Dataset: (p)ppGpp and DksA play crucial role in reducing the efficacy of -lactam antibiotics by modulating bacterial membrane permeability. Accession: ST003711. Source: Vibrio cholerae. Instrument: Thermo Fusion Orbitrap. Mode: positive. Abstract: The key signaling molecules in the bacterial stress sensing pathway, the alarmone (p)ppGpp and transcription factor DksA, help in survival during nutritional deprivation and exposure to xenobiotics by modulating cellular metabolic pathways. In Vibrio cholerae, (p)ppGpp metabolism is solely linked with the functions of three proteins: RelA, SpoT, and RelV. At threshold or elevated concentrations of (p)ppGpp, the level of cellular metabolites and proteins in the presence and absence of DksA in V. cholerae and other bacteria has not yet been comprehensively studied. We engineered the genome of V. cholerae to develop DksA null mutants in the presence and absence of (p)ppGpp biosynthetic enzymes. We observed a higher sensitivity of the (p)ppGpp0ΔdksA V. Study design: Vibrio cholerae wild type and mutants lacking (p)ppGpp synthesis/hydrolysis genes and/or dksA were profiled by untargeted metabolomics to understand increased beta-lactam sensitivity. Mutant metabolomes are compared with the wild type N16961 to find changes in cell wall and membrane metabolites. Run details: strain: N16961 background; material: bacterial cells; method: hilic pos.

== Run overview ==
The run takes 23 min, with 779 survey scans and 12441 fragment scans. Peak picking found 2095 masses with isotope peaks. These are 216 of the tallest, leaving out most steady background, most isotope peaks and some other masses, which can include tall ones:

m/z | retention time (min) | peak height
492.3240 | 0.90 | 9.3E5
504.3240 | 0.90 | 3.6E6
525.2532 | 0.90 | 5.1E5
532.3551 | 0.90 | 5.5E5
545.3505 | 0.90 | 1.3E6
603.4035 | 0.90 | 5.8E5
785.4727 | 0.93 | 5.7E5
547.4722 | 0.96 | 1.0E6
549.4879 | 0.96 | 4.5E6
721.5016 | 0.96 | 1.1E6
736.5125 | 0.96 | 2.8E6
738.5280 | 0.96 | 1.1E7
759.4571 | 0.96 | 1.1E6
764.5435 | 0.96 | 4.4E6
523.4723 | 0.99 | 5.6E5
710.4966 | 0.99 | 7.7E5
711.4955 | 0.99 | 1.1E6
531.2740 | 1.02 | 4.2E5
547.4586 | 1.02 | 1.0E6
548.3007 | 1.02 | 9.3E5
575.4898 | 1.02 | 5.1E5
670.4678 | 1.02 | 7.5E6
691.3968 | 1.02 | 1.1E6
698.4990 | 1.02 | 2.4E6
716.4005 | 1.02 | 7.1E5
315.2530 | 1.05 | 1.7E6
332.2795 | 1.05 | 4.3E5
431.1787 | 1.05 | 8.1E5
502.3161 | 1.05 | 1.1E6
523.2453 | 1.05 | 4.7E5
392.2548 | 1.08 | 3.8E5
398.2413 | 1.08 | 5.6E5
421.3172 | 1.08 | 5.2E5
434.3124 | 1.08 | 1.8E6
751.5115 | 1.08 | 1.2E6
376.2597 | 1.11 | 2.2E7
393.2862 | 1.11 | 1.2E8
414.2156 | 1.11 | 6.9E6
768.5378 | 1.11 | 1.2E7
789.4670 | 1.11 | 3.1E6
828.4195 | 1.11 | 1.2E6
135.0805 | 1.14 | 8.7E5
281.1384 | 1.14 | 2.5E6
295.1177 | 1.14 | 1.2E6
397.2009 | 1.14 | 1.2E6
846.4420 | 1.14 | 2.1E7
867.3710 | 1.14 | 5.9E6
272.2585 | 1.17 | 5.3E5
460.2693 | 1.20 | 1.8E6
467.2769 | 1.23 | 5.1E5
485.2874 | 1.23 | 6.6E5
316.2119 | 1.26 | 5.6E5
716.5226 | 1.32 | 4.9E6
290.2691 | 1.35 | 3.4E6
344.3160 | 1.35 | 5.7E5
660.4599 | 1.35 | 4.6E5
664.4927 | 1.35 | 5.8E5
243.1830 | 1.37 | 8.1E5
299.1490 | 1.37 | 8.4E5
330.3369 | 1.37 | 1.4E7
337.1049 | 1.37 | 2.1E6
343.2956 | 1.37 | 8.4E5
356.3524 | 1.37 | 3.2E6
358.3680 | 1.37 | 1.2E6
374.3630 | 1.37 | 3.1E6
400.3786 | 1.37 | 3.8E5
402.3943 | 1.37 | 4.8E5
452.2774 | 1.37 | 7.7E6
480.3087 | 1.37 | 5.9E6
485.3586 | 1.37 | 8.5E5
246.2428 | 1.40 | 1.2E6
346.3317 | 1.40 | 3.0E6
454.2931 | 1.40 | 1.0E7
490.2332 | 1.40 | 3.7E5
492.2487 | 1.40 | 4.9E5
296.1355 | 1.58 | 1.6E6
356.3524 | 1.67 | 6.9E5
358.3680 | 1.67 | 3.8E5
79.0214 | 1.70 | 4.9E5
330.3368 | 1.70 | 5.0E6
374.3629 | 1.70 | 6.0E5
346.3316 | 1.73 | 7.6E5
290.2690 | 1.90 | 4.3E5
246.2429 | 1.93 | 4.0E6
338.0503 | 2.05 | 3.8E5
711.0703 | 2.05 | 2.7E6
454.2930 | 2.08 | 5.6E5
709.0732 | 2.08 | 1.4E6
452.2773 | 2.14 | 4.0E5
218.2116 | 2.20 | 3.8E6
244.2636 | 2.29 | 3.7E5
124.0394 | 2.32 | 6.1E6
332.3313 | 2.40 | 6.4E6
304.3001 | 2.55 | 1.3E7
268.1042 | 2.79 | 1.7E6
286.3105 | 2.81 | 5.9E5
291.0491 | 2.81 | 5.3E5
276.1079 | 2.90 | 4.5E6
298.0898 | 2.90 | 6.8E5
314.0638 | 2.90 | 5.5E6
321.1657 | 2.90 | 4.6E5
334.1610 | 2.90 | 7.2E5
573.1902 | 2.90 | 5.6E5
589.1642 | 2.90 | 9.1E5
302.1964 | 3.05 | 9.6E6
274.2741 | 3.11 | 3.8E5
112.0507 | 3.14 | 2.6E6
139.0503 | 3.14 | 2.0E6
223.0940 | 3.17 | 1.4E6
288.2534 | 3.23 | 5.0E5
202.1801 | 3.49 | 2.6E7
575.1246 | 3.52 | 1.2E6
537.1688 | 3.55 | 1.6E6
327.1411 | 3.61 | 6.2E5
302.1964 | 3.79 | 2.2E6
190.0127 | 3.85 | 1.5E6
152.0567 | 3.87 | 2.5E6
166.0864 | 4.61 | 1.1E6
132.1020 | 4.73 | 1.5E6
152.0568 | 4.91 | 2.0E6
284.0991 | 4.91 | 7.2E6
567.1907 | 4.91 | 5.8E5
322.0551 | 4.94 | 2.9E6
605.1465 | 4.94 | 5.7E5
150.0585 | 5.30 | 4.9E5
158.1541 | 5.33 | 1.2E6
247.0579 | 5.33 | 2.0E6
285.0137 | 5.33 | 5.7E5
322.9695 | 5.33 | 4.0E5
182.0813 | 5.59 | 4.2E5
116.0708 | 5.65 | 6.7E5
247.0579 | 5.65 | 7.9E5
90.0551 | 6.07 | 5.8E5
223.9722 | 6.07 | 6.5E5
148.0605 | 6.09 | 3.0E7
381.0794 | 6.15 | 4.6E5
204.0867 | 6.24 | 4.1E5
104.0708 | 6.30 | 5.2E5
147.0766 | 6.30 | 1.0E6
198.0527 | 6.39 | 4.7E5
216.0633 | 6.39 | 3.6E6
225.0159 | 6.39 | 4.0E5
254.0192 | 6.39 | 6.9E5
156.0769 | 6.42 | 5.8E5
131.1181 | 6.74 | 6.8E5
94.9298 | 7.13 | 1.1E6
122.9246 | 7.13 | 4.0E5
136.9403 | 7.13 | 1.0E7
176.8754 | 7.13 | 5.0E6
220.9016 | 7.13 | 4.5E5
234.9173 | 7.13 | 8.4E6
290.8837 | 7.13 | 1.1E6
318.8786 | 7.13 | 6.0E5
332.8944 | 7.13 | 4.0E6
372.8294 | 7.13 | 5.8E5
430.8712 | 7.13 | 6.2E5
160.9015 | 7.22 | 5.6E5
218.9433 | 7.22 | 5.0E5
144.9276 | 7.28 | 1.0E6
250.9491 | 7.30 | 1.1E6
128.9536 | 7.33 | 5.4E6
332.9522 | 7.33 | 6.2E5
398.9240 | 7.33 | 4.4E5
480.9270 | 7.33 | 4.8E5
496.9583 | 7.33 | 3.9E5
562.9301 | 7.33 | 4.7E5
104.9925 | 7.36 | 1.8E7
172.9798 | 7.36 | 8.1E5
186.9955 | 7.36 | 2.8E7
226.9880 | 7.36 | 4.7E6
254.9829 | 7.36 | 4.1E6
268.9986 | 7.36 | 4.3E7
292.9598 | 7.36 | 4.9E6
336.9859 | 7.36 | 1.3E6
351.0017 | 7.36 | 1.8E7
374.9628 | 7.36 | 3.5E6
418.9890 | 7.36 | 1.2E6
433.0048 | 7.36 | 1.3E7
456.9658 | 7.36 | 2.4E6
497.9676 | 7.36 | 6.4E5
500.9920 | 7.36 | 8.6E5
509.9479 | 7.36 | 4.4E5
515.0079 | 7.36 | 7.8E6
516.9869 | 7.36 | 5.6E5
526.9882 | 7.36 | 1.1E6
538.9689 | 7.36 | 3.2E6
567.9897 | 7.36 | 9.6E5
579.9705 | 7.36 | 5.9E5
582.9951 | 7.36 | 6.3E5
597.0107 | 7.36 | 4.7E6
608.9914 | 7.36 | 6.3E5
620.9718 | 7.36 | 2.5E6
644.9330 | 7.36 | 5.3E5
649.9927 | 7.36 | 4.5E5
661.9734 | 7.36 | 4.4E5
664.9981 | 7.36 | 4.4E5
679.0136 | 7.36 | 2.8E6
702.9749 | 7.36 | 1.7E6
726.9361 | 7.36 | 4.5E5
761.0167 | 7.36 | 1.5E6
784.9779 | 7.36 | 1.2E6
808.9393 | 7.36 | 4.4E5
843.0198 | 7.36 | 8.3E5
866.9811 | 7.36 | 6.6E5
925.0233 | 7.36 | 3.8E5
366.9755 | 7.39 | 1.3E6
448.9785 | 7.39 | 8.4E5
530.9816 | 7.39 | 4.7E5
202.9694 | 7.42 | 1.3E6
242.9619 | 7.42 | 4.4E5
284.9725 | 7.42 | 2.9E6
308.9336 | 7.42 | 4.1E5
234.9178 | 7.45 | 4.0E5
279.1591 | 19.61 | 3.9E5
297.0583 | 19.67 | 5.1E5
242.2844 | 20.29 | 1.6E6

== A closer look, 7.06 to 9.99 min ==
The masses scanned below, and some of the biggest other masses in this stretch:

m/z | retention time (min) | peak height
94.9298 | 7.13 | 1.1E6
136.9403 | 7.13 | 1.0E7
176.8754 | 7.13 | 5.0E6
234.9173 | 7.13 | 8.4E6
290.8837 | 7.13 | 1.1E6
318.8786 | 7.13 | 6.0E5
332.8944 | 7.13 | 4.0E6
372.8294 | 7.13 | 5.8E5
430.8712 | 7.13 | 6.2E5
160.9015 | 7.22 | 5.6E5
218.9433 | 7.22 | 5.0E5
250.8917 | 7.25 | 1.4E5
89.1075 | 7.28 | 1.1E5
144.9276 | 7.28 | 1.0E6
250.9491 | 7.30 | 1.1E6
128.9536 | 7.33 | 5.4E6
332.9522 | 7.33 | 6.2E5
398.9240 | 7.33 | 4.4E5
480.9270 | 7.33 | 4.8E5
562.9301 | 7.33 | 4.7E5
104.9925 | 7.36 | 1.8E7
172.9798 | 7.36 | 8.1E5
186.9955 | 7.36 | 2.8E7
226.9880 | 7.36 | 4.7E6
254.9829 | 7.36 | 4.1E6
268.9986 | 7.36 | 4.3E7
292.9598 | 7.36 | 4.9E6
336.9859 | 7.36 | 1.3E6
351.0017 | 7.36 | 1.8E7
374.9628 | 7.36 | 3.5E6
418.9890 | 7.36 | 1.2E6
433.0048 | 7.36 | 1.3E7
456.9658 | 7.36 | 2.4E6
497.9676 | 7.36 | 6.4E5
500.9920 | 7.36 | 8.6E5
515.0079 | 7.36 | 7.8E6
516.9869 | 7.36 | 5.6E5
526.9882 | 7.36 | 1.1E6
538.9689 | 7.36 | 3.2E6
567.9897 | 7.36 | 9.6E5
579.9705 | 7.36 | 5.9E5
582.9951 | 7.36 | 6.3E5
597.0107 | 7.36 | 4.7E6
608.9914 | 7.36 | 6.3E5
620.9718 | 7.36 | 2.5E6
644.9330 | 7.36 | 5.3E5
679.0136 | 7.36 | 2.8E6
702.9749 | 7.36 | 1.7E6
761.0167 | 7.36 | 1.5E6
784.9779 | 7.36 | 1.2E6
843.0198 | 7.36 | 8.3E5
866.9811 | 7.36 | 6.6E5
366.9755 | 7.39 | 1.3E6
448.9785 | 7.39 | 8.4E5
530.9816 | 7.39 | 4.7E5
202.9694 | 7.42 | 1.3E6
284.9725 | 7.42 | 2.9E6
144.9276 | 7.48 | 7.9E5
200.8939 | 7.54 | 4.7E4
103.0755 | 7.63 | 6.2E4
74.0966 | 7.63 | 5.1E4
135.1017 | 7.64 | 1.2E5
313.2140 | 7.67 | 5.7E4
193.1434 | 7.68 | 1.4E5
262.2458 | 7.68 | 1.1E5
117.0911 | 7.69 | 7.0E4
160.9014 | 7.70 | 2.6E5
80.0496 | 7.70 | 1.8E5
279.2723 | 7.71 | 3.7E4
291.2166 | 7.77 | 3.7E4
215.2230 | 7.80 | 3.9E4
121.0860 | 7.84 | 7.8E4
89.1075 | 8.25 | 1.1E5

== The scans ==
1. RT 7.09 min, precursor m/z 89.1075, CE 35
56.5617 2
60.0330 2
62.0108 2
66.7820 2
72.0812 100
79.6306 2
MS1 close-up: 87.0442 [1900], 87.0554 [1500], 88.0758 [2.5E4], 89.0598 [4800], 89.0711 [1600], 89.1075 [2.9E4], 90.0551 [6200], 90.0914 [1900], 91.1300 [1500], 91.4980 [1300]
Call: Likely formula C4H12N2 ([M+H]+, ion C4H13N2+). Confidence 0.89. Class: Organonitrogen compounds.
Peak assignments: 72.0812 C4H10N+
Candidates for C4H12N2 [M+H]+, with the chance of each: Putrescine, NCCCCN 8% | 1,1-Dimethylethylenediamine, CN(C)CCN 5% | N-Ethylethylenediamine, CCNCCN 4% | N'-methylpropane-1,3-diamine, CNCCCN 4% | something else 79%

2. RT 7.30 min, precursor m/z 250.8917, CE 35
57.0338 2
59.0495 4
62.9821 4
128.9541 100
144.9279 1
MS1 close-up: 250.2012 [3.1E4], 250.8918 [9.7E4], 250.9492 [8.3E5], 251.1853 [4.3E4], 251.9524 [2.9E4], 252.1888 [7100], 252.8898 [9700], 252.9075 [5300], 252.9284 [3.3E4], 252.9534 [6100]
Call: Likely inorganic or metal-containing ion. Confidence 0.65. The spectrum may be mixed.

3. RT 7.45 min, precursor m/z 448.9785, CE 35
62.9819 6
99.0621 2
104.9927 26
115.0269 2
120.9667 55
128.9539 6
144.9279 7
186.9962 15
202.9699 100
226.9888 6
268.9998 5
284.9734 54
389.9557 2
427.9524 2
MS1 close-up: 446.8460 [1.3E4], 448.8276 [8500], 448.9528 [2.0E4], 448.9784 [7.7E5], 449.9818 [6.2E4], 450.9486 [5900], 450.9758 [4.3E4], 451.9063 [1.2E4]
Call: Likely inorganic or metal-containing ion. Confidence 0.80.

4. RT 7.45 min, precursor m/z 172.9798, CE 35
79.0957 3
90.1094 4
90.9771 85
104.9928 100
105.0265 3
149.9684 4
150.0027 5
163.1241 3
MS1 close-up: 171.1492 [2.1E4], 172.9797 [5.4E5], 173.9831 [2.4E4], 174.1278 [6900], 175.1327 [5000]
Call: Probably not a sample metabolite as such: salt cluster ion, C3H4O4Na3+. Confidence 0.97.

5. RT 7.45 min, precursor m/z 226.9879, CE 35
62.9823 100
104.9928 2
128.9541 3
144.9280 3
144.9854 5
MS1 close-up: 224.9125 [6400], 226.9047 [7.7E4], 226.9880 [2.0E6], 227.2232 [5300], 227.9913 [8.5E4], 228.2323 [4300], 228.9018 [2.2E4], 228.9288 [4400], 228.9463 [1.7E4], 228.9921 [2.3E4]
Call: Probably not a sample metabolite as such: salt cluster ion, C4H7O5Na4+. Confidence 0.97.

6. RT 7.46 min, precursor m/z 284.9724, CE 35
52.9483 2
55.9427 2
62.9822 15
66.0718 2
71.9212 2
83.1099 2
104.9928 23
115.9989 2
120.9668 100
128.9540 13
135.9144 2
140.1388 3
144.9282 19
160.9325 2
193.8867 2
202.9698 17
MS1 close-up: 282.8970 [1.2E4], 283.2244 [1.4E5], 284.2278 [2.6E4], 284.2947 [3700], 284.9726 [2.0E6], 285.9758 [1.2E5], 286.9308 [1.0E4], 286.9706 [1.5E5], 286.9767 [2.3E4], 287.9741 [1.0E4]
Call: Likely inorganic or metal-containing ion. Confidence 0.80.

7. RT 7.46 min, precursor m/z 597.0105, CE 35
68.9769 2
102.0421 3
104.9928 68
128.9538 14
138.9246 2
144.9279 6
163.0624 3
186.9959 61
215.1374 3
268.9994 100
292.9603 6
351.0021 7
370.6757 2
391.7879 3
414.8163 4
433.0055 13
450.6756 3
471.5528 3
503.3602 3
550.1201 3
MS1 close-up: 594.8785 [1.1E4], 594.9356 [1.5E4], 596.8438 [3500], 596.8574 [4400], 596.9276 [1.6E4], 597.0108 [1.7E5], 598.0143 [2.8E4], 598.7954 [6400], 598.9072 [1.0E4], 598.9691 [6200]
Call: Probably not a sample metabolite as such: salt cluster ion, C14H21O14Na8+. Confidence 0.94.

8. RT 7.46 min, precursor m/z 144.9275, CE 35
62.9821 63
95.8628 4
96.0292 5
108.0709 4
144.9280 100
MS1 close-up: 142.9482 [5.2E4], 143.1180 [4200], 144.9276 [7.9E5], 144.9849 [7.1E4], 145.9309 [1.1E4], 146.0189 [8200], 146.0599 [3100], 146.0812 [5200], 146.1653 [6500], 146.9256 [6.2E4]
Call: Likely inorganic or metal-containing ion. Confidence 0.65.

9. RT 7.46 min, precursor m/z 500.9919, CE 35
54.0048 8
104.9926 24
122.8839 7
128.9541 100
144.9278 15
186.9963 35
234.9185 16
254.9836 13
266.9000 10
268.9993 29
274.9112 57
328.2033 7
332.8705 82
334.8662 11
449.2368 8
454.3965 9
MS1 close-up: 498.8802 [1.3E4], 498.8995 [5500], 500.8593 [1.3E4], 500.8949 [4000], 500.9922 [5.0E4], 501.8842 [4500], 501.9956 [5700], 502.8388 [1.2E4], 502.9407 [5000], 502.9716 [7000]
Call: Likely inorganic or metal-containing ion. Confidence 0.80.

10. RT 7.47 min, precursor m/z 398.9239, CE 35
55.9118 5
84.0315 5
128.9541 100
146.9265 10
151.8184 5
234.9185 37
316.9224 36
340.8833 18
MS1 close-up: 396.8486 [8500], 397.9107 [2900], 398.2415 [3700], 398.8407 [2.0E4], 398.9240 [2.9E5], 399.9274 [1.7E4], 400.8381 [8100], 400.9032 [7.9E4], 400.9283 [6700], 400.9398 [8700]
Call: Likely inorganic or metal-containing ion. Confidence 0.80.

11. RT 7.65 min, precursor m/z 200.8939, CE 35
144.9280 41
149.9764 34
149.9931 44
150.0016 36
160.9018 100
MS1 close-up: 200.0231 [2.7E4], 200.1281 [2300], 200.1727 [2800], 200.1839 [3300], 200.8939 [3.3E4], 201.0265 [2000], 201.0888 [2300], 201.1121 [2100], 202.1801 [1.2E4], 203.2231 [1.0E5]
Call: Best ion formula, uncertain: C5Cl2NaOS+. A better scan would help confirm this. Some main peaks are unassigned, so the spectrum may be mixed.

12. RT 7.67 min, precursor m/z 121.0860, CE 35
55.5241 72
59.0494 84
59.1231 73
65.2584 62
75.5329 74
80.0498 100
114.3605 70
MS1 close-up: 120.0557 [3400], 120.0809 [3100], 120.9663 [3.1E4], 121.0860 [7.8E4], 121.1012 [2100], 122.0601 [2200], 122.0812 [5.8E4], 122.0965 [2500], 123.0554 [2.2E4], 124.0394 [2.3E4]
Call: Ion formula C5H13O3+; adduct and structure open. A better scan would help confirm this. Some main peaks are unassigned, so the spectrum may be mixed.

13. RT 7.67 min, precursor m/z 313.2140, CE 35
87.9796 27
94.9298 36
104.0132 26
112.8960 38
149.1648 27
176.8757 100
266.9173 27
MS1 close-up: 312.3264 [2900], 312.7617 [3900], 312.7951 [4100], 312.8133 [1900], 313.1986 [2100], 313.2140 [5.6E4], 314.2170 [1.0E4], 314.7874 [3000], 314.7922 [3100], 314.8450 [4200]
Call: Ion formula C16H34KO3+; adduct and structure open. This ion alone may not settle the call. Some main peaks are unassigned, so the spectrum may be mixed.

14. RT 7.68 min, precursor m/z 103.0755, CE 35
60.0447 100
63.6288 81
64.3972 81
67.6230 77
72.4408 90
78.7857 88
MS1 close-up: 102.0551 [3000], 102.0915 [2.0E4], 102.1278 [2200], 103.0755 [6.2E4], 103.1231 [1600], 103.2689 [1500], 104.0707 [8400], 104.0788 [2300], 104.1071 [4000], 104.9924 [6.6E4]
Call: Ion formula C5H11O2+; adduct and structure open. A better scan would help confirm this. Some main peaks are unassigned, so the spectrum may be mixed.

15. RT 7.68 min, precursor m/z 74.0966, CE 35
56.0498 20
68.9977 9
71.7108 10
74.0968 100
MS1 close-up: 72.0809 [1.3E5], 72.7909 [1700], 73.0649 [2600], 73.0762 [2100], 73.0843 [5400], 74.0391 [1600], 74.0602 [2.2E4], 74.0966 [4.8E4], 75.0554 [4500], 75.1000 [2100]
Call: Ion formula C4H12N+; adduct and structure open. A better scan would help confirm this.

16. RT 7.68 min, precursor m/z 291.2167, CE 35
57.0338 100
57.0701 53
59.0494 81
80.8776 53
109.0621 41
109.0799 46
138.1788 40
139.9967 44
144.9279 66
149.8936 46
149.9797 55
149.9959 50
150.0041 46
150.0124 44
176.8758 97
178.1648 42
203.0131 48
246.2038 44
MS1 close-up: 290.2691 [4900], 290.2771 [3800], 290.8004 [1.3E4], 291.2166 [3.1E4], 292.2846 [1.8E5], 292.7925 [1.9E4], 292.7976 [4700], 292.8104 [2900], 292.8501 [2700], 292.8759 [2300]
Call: Best ion formula, uncertain: C15H31O5+. Some main peaks are unassigned, so the spectrum may be mixed.

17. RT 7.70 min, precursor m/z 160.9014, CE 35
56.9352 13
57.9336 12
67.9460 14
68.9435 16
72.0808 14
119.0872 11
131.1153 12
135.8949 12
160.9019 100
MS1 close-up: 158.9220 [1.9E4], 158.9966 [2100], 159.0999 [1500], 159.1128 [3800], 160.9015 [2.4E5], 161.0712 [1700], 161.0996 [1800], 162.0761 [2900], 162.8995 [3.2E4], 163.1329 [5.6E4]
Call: Likely inorganic or metal-containing ion. Confidence 0.65.

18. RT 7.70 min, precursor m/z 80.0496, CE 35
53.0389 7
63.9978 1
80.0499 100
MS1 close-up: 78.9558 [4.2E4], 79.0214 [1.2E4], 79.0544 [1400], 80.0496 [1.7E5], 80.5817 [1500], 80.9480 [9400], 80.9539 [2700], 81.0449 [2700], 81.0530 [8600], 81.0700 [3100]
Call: Ion formula C5H6N+; adduct and structure open. Confidence 0.99.
Peak assignments: 80.0499 precursor | 53.0389 C4H5+

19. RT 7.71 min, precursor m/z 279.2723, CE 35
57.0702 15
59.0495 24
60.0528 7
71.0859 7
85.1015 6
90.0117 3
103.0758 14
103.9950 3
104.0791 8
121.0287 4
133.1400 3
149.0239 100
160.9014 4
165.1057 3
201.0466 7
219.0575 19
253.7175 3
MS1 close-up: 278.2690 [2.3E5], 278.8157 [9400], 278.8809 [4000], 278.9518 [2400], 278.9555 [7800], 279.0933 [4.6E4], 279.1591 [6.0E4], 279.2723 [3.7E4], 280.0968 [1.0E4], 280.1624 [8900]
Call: Ion formula C15H36NO3+; adduct and structure open. What was isolated is the M+1 isotope of that ion. The spectrum may be mixed.

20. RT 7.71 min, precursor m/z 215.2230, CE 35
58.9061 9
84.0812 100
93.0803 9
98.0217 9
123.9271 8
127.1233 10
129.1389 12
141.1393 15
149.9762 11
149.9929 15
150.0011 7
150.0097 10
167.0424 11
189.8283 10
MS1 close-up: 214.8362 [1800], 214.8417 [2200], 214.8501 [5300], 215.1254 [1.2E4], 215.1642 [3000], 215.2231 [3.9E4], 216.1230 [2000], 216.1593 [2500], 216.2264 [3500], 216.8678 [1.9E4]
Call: Likely formula C11H26N4 ([M+H]+, ion C11H27N4+). Confidence 0.92. Class: Organonitrogen compounds. A better scan would help confirm this.
Peak assignments: 141.1393 C8H17N2+ | 129.1389 C7H17N2+ | 127.1233 C7H15N2+ | 84.0812 C5H10N+
Candidates for C11H26N4 [M+H]+, with the chance of each: C=NCCCNCCCCNCCCN 20% | 1,4,8,12-tetrazacyclopentadecane, C1CNCCCNCCNCCCNC1 6% | 1,4,7,11-tetrazacyclopentadecane, C1CCNCCNCCNCCCNC1 3% | something else 71%

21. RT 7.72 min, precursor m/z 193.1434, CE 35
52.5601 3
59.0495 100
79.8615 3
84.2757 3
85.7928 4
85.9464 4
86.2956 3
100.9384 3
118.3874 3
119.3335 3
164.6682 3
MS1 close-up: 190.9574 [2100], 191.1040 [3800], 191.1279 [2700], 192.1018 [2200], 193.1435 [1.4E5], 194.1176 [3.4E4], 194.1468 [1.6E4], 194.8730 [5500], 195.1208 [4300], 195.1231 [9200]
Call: Ion formula C9H21O4+; adduct and structure open. Confidence 0.97.
Peak assignments: 59.0495 C3H7O+

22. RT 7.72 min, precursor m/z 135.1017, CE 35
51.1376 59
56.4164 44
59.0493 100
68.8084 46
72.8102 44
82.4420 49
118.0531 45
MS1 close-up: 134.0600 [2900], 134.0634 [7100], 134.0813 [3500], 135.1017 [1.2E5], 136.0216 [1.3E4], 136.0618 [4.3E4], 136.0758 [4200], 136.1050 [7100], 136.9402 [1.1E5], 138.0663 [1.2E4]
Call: Ion formula C6H15O3+; adduct and structure open. A better scan would help confirm this. Some main peaks are unassigned, so the spectrum may be mixed.

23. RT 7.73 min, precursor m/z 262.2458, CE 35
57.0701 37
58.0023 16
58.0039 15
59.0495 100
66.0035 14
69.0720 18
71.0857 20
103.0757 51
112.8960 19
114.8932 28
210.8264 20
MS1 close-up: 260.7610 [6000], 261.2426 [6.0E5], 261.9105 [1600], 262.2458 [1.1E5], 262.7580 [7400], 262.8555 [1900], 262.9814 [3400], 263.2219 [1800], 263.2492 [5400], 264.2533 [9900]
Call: Likely formula C15H32O3 ([M+H]+, ion C15H33O3+). Confidence 0.90. Class: Organooxygen compounds. What was isolated is the M+1 isotope of that ion.

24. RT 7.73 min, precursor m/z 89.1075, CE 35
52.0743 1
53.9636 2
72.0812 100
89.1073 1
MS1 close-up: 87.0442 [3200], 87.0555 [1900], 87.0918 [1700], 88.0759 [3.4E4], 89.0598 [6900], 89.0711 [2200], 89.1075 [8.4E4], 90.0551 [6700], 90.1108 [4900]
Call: Likely formula C4H12N2 ([M+H]+, ion C4H13N2+). Confidence 0.83. Class: Organonitrogen compounds.
Peak assignments: 89.1073 precursor | 72.0812 C4H10N+
Candidates for C4H12N2 [M+H]+, with the chance of each: Putrescine, NCCCCN 37% | N-Ethylethylenediamine, CCNCCN 6% | 1-N'-ethylethane-1,1-diamine, CCNC(C)N 4% | something else 53%

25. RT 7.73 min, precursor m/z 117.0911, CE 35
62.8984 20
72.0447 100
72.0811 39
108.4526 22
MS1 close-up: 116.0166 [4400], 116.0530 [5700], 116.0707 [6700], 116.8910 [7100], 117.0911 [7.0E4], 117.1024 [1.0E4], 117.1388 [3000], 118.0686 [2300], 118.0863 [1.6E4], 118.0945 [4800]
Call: Likely formula C6H12O2 ([M+H]+, ion C6H13O2+). Some main peaks are unassigned, so the spectrum may be mixed.

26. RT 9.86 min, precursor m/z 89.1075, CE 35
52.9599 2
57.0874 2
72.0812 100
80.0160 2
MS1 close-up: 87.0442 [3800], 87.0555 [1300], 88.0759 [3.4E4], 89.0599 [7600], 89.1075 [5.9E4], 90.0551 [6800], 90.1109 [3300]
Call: Likely formula C4H12N2 ([M+H]+, ion C4H13N2+). Confidence 0.83. Class: Organonitrogen compounds.
Peak assignments: 72.0812 C4H10N+
Candidates for C4H12N2 [M+H]+, with the chance of each: Putrescine, NCCCCN 37% | N-Ethylethylenediamine, CCNCCN 5% | something else 58%

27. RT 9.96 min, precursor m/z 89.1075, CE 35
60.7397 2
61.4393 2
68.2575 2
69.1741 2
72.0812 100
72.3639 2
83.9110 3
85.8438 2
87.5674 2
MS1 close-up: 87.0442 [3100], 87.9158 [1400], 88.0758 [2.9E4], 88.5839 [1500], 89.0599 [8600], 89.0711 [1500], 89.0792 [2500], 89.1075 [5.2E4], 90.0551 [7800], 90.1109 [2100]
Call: Likely formula C4H12N2 ([M+H]+, ion C4H13N2+). Confidence 0.79. Class: Organonitrogen compounds. A better scan would help confirm this.
Peak assignments: 72.0812 C4H10N+
Candidates for C4H12N2 [M+H]+, with the chance of each: Putrescine, NCCCCN 33% | 1,1-Dimethylethylenediamine, CN(C)CCN 4% | N-Ethylethylenediamine, CCNCCN 3% | something else 60%

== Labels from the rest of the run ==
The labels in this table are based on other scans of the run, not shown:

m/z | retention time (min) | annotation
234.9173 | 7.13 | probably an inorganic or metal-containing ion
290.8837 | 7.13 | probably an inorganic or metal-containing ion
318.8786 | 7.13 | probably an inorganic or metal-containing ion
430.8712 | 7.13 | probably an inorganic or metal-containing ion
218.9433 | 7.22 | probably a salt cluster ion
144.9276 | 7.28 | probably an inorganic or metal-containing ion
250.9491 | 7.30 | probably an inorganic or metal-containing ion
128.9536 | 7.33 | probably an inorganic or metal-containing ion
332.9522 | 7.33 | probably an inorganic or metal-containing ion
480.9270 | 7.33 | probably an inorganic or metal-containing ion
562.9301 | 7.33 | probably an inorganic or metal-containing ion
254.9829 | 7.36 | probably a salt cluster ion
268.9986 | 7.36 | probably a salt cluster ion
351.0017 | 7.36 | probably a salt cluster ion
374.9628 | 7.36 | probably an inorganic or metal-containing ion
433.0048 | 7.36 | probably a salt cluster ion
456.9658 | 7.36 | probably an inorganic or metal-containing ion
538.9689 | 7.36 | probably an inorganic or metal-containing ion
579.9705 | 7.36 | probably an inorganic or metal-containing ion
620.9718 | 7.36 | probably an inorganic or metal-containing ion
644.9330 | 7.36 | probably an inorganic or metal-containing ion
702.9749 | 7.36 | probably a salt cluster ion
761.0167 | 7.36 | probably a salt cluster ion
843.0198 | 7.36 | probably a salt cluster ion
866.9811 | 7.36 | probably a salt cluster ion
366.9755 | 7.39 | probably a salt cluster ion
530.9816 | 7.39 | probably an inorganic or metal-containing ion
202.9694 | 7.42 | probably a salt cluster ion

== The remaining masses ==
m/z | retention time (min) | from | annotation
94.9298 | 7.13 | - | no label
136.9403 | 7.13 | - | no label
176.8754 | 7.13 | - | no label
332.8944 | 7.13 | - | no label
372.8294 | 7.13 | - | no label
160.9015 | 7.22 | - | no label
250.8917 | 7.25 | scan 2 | probably an inorganic or metal-containing ion
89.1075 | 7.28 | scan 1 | probably C4H12N2 [M+H]+
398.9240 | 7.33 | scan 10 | probably an inorganic or metal-containing ion
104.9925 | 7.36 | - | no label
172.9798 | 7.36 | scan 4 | probably a salt cluster ion
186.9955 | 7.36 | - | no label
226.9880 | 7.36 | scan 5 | probably a salt cluster ion
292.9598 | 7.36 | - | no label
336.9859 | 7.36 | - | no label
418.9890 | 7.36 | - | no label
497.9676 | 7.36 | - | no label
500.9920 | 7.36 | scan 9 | probably an inorganic or metal-containing ion
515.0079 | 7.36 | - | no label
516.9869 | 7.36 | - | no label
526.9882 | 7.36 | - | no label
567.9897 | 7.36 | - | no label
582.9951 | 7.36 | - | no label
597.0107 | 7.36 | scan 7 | probably a salt cluster ion
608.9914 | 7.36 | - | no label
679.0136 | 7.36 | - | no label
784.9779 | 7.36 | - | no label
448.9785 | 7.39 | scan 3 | probably an inorganic or metal-containing ion
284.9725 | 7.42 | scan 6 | probably an inorganic or metal-containing ion
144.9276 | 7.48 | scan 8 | probably an inorganic or metal-containing ion
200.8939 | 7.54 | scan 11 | tentatively C5Cl2NaOS+ (the spectrum may be mixed)
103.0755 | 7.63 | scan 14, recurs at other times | probably C5H11O2+ (the spectrum may be mixed) (perhaps background, or a peak's tail)
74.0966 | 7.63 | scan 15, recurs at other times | probably C4H12N+ (perhaps background, or a peak's tail)
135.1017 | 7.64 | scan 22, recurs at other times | probably C6H15O3+ (the spectrum may be mixed) (perhaps background, or a peak's tail)
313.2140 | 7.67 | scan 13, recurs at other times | probably C16H34KO3+ (the spectrum may be mixed) (perhaps background, or a peak's tail)
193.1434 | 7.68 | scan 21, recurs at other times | C9H21O4+ (perhaps background, or a peak's tail)
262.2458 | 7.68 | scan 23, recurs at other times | perhaps an isotope peak of C15H33O3+ (perhaps background, or a peak's tail)
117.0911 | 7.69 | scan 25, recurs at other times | probably C6H12O2 [M+H]+ (the spectrum may be mixed) (perhaps background, or a peak's tail)
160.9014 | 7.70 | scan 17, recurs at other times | probably an inorganic or metal-containing ion (perhaps background, or a peak's tail)
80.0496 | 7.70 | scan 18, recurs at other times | C5H6N+ (perhaps background, or a peak's tail)
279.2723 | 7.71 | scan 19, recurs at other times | perhaps an isotope peak of C15H36NO3+ (perhaps background, or a peak's tail)
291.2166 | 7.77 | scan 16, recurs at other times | tentatively C15H31O5+ (the spectrum may be mixed) (perhaps background, or a peak's tail)
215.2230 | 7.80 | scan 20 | probably C11H26N4 [M+H]+
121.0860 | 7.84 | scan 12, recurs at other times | probably C5H13O3+ (the spectrum may be mixed) (perhaps background, or a peak's tail)
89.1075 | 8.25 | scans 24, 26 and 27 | probably C4H12N2 [M+H]+